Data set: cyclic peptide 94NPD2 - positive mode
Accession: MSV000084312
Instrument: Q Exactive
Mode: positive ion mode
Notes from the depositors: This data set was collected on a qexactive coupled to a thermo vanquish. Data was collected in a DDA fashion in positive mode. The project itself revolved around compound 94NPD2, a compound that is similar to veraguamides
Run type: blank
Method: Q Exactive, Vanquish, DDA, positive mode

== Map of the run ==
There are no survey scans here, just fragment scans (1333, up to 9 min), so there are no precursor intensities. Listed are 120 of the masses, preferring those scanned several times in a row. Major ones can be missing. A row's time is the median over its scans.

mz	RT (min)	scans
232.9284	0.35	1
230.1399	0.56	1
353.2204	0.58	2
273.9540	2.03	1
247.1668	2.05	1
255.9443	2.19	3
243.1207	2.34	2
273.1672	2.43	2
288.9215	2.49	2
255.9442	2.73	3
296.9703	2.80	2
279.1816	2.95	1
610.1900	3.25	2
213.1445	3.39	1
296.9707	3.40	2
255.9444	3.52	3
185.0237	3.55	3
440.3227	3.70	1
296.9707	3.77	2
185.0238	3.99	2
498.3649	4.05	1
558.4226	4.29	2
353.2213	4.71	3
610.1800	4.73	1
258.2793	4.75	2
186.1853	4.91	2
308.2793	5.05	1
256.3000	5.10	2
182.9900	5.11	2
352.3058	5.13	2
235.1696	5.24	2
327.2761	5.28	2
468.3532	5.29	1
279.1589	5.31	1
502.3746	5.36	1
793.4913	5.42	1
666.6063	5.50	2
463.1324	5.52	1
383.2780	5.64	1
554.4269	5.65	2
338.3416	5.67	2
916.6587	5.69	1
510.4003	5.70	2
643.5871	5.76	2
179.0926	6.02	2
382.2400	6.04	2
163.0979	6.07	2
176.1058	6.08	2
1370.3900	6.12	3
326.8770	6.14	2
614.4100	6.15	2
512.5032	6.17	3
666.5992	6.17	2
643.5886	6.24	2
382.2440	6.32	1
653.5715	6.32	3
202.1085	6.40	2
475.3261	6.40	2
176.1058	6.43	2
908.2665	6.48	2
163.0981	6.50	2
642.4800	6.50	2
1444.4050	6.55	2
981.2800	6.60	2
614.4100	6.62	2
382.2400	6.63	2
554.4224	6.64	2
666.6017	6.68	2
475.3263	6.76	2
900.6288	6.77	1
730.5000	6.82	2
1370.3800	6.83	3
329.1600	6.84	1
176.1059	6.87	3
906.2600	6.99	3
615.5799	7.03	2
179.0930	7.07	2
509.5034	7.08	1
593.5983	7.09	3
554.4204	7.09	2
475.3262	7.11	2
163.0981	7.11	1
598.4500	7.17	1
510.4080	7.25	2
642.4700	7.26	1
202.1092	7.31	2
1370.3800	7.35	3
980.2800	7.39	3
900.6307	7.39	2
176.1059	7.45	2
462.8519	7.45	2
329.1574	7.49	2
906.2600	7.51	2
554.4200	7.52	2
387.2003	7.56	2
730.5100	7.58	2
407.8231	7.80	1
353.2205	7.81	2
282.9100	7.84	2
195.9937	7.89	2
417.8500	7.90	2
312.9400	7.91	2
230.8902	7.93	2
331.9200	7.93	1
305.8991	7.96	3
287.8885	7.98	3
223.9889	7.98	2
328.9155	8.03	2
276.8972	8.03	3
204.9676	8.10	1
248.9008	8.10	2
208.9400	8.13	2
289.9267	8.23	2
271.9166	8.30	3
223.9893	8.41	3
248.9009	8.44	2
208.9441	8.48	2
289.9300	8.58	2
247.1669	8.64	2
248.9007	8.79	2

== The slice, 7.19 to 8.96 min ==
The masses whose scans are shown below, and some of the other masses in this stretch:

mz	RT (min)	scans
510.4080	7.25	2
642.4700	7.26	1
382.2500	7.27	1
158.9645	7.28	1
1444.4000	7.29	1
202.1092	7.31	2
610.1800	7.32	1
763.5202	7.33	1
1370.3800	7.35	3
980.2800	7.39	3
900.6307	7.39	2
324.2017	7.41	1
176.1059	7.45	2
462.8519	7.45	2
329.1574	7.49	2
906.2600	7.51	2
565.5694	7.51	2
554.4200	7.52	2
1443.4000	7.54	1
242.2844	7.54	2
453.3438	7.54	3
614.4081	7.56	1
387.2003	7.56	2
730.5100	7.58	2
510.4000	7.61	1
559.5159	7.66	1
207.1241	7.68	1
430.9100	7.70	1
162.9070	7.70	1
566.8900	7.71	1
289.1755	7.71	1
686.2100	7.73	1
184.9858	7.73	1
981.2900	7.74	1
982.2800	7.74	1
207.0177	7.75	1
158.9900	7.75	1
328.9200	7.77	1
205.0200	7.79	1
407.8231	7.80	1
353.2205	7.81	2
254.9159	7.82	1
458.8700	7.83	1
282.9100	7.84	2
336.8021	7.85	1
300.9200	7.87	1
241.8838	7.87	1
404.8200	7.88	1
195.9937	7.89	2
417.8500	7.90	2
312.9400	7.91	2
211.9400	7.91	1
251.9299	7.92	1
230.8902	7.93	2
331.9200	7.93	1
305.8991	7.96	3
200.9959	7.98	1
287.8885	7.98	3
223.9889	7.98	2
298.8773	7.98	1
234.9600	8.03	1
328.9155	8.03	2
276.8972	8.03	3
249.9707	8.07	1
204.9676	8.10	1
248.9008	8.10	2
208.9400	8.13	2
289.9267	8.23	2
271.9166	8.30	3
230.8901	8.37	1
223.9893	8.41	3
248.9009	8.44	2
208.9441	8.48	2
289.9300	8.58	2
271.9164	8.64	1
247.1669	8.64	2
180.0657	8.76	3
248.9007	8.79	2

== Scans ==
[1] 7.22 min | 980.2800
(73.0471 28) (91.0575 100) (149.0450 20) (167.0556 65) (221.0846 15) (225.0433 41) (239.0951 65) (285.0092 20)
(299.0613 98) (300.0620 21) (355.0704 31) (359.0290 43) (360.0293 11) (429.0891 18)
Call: Reads as siloxane background ion. (p = 0.95)

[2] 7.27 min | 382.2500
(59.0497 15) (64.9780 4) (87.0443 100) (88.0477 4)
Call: By mass alone: 87.0443 C4H7O2+, 59.0497 C3H7O+.

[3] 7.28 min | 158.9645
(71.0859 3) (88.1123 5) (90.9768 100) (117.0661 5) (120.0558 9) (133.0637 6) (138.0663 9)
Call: Reads as salt cluster ion. (p = 0.80)

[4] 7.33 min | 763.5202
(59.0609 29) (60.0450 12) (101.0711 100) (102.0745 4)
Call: By mass alone: 101.0711 C4H9N2O+, 60.0450 C2H6NO+, 59.0609 C2H7N2+.

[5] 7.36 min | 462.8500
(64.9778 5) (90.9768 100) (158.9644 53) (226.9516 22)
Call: Reads as salt cluster ion (C4H8O10Cl2Na6K+). (p = 0.87)

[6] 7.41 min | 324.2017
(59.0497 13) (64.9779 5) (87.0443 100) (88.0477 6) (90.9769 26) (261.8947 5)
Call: By mass alone: 87.0443 C4H7O2+, 59.0497 C3H7O+. Candidate ion formulas, none certain: C14H30NO7+, score 0.24.

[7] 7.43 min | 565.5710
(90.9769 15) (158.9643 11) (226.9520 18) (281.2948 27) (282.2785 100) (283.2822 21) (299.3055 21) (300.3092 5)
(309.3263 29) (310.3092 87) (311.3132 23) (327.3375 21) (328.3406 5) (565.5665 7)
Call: Likely N-[2-(hexadecanoylamino)ethyl]octadecanamide, CCCCCCCCCCCCCCCCCC(=O)NCCNC(=O)CCCCCCCCCCCCCCC or a close isomer (C36H72N2O2, [M+H]+). (p = 0.73).
Peak formulas, by exact mass: 281.2948 = C18H37N2+; 282.2785 = C18H36NO+; 299.3055 = C18H39N2O+; 309.3263 = C20H41N2+; 310.3092 = C20H40NO+; 327.3375 = C20H43N2O+; 565.5665 = precursor

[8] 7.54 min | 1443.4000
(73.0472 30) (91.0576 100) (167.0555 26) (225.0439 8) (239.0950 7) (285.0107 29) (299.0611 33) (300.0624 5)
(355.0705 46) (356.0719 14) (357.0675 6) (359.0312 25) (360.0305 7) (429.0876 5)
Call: Reads as siloxane background ion. (p = 0.95)

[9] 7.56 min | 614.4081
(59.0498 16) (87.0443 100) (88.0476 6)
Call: Best ion formula, uncertain: C29H60NO12+. (p = 0.52).
Peak formulas, by exact mass: 59.0498 = C3H7O+; 87.0443 = C4H7O2+

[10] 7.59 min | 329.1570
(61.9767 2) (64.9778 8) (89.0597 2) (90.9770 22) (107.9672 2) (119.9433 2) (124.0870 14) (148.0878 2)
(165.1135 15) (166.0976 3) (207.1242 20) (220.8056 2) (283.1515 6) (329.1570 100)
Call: Best ion formula, uncertain: C14H26NaO7+. This ion alone may not settle the call. (p = 0.71).
Peak formulas, by exact mass: 89.0597 = C4H9O2+; 165.1135 = C7H17O4+; 207.1242 = C9H19O5+; 283.1515 = C13H24NaO5+ (CH2O2 lost); 329.1570 = precursor

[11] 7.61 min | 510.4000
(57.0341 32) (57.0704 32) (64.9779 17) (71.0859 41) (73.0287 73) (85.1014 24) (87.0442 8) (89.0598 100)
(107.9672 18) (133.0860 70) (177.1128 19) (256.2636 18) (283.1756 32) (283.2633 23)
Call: Ion C26H56NO8+, likely [M+NH4]+ of C26H52O8; structure open. (p = 0.89).
Peak formulas, by exact mass: 57.0341 = C3H5O+; 57.0704 = C4H9+; 71.0859 = C5H11+; 73.0287 = C3H5O2+; 85.1014 = C6H13+; 87.0442 = C4H7O2+; 89.0598 = C4H9O2+; 133.0860 = C6H13O3+; 177.1128 = C8H17O4+; 256.2636 = C16H34NO+; 283.1756 = C12H27O7+

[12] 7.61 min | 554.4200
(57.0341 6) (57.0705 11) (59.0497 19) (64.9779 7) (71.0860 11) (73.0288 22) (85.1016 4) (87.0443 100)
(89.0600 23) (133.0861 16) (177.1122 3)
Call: By mass alone: 89.0600 C4H9O2+, 87.0443 C4H7O2+, 73.0288 C3H5O2+, 71.0860 C5H11+, 59.0497 C3H7O+, 57.0705 C4H9+, 57.0341 C3H5O+. Possible markers: 89.0600 (polyethylene glycol unit).

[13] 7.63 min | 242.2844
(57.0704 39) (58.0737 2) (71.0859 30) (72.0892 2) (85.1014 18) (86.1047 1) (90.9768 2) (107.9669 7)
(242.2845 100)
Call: The ion is C16H36N+. (p = 1.00). Likely class: Organonitrogen compounds.
Peak formulas, by exact mass: 57.0704 = C4H9+; 71.0859 = C5H11+; 85.1014 = C6H13+; 242.2845 = precursor

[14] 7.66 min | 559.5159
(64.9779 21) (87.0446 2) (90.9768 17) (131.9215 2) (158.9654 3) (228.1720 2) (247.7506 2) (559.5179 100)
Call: Best ion formula, uncertain: C34H68N2NaO2+. This ion alone may not settle the call.

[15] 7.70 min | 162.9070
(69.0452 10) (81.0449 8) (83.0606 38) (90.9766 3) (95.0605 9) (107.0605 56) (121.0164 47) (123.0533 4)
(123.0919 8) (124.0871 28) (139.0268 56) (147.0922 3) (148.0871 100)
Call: Unknown.

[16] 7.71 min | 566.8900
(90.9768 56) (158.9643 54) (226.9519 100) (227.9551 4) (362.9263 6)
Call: Reads as salt cluster ion. (p = 0.80)

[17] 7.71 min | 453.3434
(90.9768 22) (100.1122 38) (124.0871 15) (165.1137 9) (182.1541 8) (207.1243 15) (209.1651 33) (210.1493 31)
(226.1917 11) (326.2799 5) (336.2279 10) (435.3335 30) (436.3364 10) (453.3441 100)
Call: The ion is C24H45N4O4+. (p = 0.97).
Peak formulas, by exact mass: 100.1122 = C6H14N+; 124.0871 = C6H10N3+; 182.1541 = C11H20NO+; 207.1243 = C10H15N4O+; 209.1651 = C12H21N2O+; 210.1493 = C12H20NO2+; 226.1917 = C12H24N3O+; 326.2799 = C18H36N3O2+; 336.2279 = C18H30N3O3+; 435.3335 = C24H43N4O3+ (H2O lost); 453.3441 = precursor

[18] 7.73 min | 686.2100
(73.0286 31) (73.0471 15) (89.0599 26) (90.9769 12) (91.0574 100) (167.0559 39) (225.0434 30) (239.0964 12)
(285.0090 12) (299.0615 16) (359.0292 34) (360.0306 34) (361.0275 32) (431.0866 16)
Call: Reads as siloxane background ion. (p = 0.95)

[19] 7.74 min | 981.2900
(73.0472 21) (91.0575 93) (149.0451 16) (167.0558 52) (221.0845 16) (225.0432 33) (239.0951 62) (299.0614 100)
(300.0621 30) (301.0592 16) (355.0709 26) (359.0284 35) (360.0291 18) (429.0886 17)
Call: Reads as siloxane background ion. (p = 0.95)

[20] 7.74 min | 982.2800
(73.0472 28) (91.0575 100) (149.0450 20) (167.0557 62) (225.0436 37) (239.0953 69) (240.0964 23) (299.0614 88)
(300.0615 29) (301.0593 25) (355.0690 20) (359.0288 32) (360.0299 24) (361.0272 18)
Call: Reads as siloxane background ion. (p = 0.95)

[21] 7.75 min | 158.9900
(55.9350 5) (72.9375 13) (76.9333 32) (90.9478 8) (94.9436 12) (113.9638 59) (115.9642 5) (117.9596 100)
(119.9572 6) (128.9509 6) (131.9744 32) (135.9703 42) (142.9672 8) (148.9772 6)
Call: Reads as inorganic or metal-containing ion. (p = 0.80)

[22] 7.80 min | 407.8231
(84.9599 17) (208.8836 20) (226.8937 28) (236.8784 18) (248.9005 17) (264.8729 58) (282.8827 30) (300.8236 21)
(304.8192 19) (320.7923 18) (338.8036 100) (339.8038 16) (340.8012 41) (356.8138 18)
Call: Reads as inorganic or metal-containing ion. (p = 0.80)

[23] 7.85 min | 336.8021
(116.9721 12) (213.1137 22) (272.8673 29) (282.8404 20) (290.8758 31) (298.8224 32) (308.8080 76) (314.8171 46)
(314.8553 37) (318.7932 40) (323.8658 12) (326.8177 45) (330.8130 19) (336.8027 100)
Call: Reads as inorganic or metal-containing ion. (p = 0.80)

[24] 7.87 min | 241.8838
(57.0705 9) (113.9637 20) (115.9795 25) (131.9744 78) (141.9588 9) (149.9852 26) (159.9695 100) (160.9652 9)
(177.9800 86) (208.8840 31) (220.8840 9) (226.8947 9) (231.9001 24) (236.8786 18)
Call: Reads as inorganic or metal-containing ion. (p = 0.80)

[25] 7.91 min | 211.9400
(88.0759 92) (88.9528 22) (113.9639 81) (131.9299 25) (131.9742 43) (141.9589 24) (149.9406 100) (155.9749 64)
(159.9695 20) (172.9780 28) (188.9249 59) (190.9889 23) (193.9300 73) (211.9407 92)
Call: Reads as inorganic or metal-containing ion. (p = 0.80)

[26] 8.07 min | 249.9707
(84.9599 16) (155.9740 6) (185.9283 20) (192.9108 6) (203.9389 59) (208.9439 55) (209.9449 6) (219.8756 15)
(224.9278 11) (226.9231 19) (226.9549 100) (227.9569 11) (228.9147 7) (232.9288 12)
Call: Reads as inorganic or metal-containing ion. (p = 0.80)

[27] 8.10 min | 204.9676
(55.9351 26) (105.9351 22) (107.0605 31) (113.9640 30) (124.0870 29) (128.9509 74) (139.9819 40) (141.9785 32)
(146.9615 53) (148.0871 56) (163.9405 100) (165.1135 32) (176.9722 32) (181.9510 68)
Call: Reads as inorganic or metal-containing ion. (p = 0.80)

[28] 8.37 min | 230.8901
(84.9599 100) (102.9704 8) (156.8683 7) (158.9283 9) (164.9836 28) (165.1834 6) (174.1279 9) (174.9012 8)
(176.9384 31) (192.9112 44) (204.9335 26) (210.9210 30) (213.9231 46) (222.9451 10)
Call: Best ion formula, uncertain: C4HBrNaO5+. Much of the strong signal is not assigned to this ion.

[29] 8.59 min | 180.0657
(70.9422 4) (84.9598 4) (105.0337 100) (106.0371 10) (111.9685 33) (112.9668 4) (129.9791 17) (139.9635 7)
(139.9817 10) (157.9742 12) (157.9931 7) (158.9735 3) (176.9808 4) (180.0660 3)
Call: The ion is C9H10NO3+. (p = 1.00).
Peak formulas, by exact mass: 105.0337 = C7H5O+ (C2H5NO2 lost); 180.0660 = precursor

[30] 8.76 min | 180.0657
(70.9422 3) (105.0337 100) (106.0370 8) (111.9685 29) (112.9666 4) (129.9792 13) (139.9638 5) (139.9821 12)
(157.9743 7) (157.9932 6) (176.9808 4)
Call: The ion is C9H10NO3+. (p = 1.00).
Peak formulas, by exact mass: 105.0337 = C7H5O+ (C2H5NO2 lost)

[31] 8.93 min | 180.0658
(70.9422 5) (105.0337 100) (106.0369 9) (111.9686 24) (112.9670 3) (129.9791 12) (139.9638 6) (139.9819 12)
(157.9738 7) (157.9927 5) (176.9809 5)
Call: The ion is C9H10NO3+. (p = 1.00). Likely class: Benzene and substituted derivatives.
Peak formulas, by exact mass: 105.0337 = C7H5O+ (C2H5NO2 lost)

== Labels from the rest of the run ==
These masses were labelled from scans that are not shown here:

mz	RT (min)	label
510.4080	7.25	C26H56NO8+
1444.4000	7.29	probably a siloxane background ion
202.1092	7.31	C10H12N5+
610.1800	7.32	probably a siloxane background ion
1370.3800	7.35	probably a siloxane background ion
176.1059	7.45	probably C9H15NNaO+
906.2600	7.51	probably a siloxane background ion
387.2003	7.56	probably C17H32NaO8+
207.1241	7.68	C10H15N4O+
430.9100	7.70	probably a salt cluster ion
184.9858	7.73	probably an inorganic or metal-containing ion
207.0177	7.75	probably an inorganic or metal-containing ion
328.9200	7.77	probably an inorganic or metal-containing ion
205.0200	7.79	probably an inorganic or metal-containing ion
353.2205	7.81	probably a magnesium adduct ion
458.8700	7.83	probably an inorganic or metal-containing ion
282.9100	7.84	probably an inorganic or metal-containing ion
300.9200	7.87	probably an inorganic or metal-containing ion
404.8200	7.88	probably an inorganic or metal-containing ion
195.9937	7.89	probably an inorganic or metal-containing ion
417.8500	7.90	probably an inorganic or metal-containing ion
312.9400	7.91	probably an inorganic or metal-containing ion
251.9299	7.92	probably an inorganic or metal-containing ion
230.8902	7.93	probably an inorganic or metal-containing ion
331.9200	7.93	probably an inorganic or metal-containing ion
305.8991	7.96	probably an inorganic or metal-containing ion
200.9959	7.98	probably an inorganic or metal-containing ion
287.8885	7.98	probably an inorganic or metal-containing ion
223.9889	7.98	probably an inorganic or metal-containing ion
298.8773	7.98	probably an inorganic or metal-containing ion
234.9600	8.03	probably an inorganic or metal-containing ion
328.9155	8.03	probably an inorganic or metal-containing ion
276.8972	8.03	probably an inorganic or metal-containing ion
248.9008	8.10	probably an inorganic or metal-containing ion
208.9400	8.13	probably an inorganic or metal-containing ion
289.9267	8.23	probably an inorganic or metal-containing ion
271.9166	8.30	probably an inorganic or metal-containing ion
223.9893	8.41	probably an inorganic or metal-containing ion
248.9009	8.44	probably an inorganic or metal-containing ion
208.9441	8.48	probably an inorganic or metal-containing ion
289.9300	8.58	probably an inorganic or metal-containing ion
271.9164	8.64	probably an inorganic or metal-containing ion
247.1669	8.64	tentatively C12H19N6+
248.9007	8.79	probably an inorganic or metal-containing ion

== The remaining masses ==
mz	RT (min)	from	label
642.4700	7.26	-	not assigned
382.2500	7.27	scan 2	not assigned
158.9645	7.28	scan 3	probably a salt cluster ion
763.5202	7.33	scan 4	not assigned
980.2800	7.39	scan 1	probably a siloxane background ion
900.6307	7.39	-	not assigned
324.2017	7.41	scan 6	not assigned
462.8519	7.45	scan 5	probably a salt cluster ion
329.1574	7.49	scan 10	tentatively C14H26NaO7+
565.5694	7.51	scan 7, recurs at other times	likely N-[2-(hexadecanoylamino)ethyl]octadecanamide or an isomer, C36H72N2O2 [M+H]+, usually a lab contaminant (perhaps background, or a peak's tail)
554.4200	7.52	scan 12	not assigned
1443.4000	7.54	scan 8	probably a siloxane background ion
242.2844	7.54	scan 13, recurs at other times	C16H36N+ (perhaps background, or a peak's tail)
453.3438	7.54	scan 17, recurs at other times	C24H45N4O4+ (perhaps background, or a peak's tail)
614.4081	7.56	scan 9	tentatively C29H60NO12+
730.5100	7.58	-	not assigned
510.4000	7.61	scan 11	probably C26H52O8 [M+NH4]+
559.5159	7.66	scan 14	tentatively C34H68N2NaO2+
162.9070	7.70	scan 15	not assigned
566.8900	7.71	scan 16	probably a salt cluster ion
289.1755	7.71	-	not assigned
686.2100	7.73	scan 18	probably a siloxane background ion
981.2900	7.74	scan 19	probably a siloxane background ion
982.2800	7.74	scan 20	probably a siloxane background ion
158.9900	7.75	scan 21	probably an inorganic or metal-containing ion
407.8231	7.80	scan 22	probably an inorganic or metal-containing ion
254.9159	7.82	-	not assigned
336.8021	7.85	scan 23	probably an inorganic or metal-containing ion
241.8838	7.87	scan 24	probably an inorganic or metal-containing ion
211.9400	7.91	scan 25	probably an inorganic or metal-containing ion
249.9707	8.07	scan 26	probably an inorganic or metal-containing ion
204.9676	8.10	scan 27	probably an inorganic or metal-containing ion
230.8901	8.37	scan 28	tentatively C4HBrNaO5+ (the spectrum may be mixed)
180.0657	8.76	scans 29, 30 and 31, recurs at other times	C9H10NO3+ (perhaps background, or a peak's tail)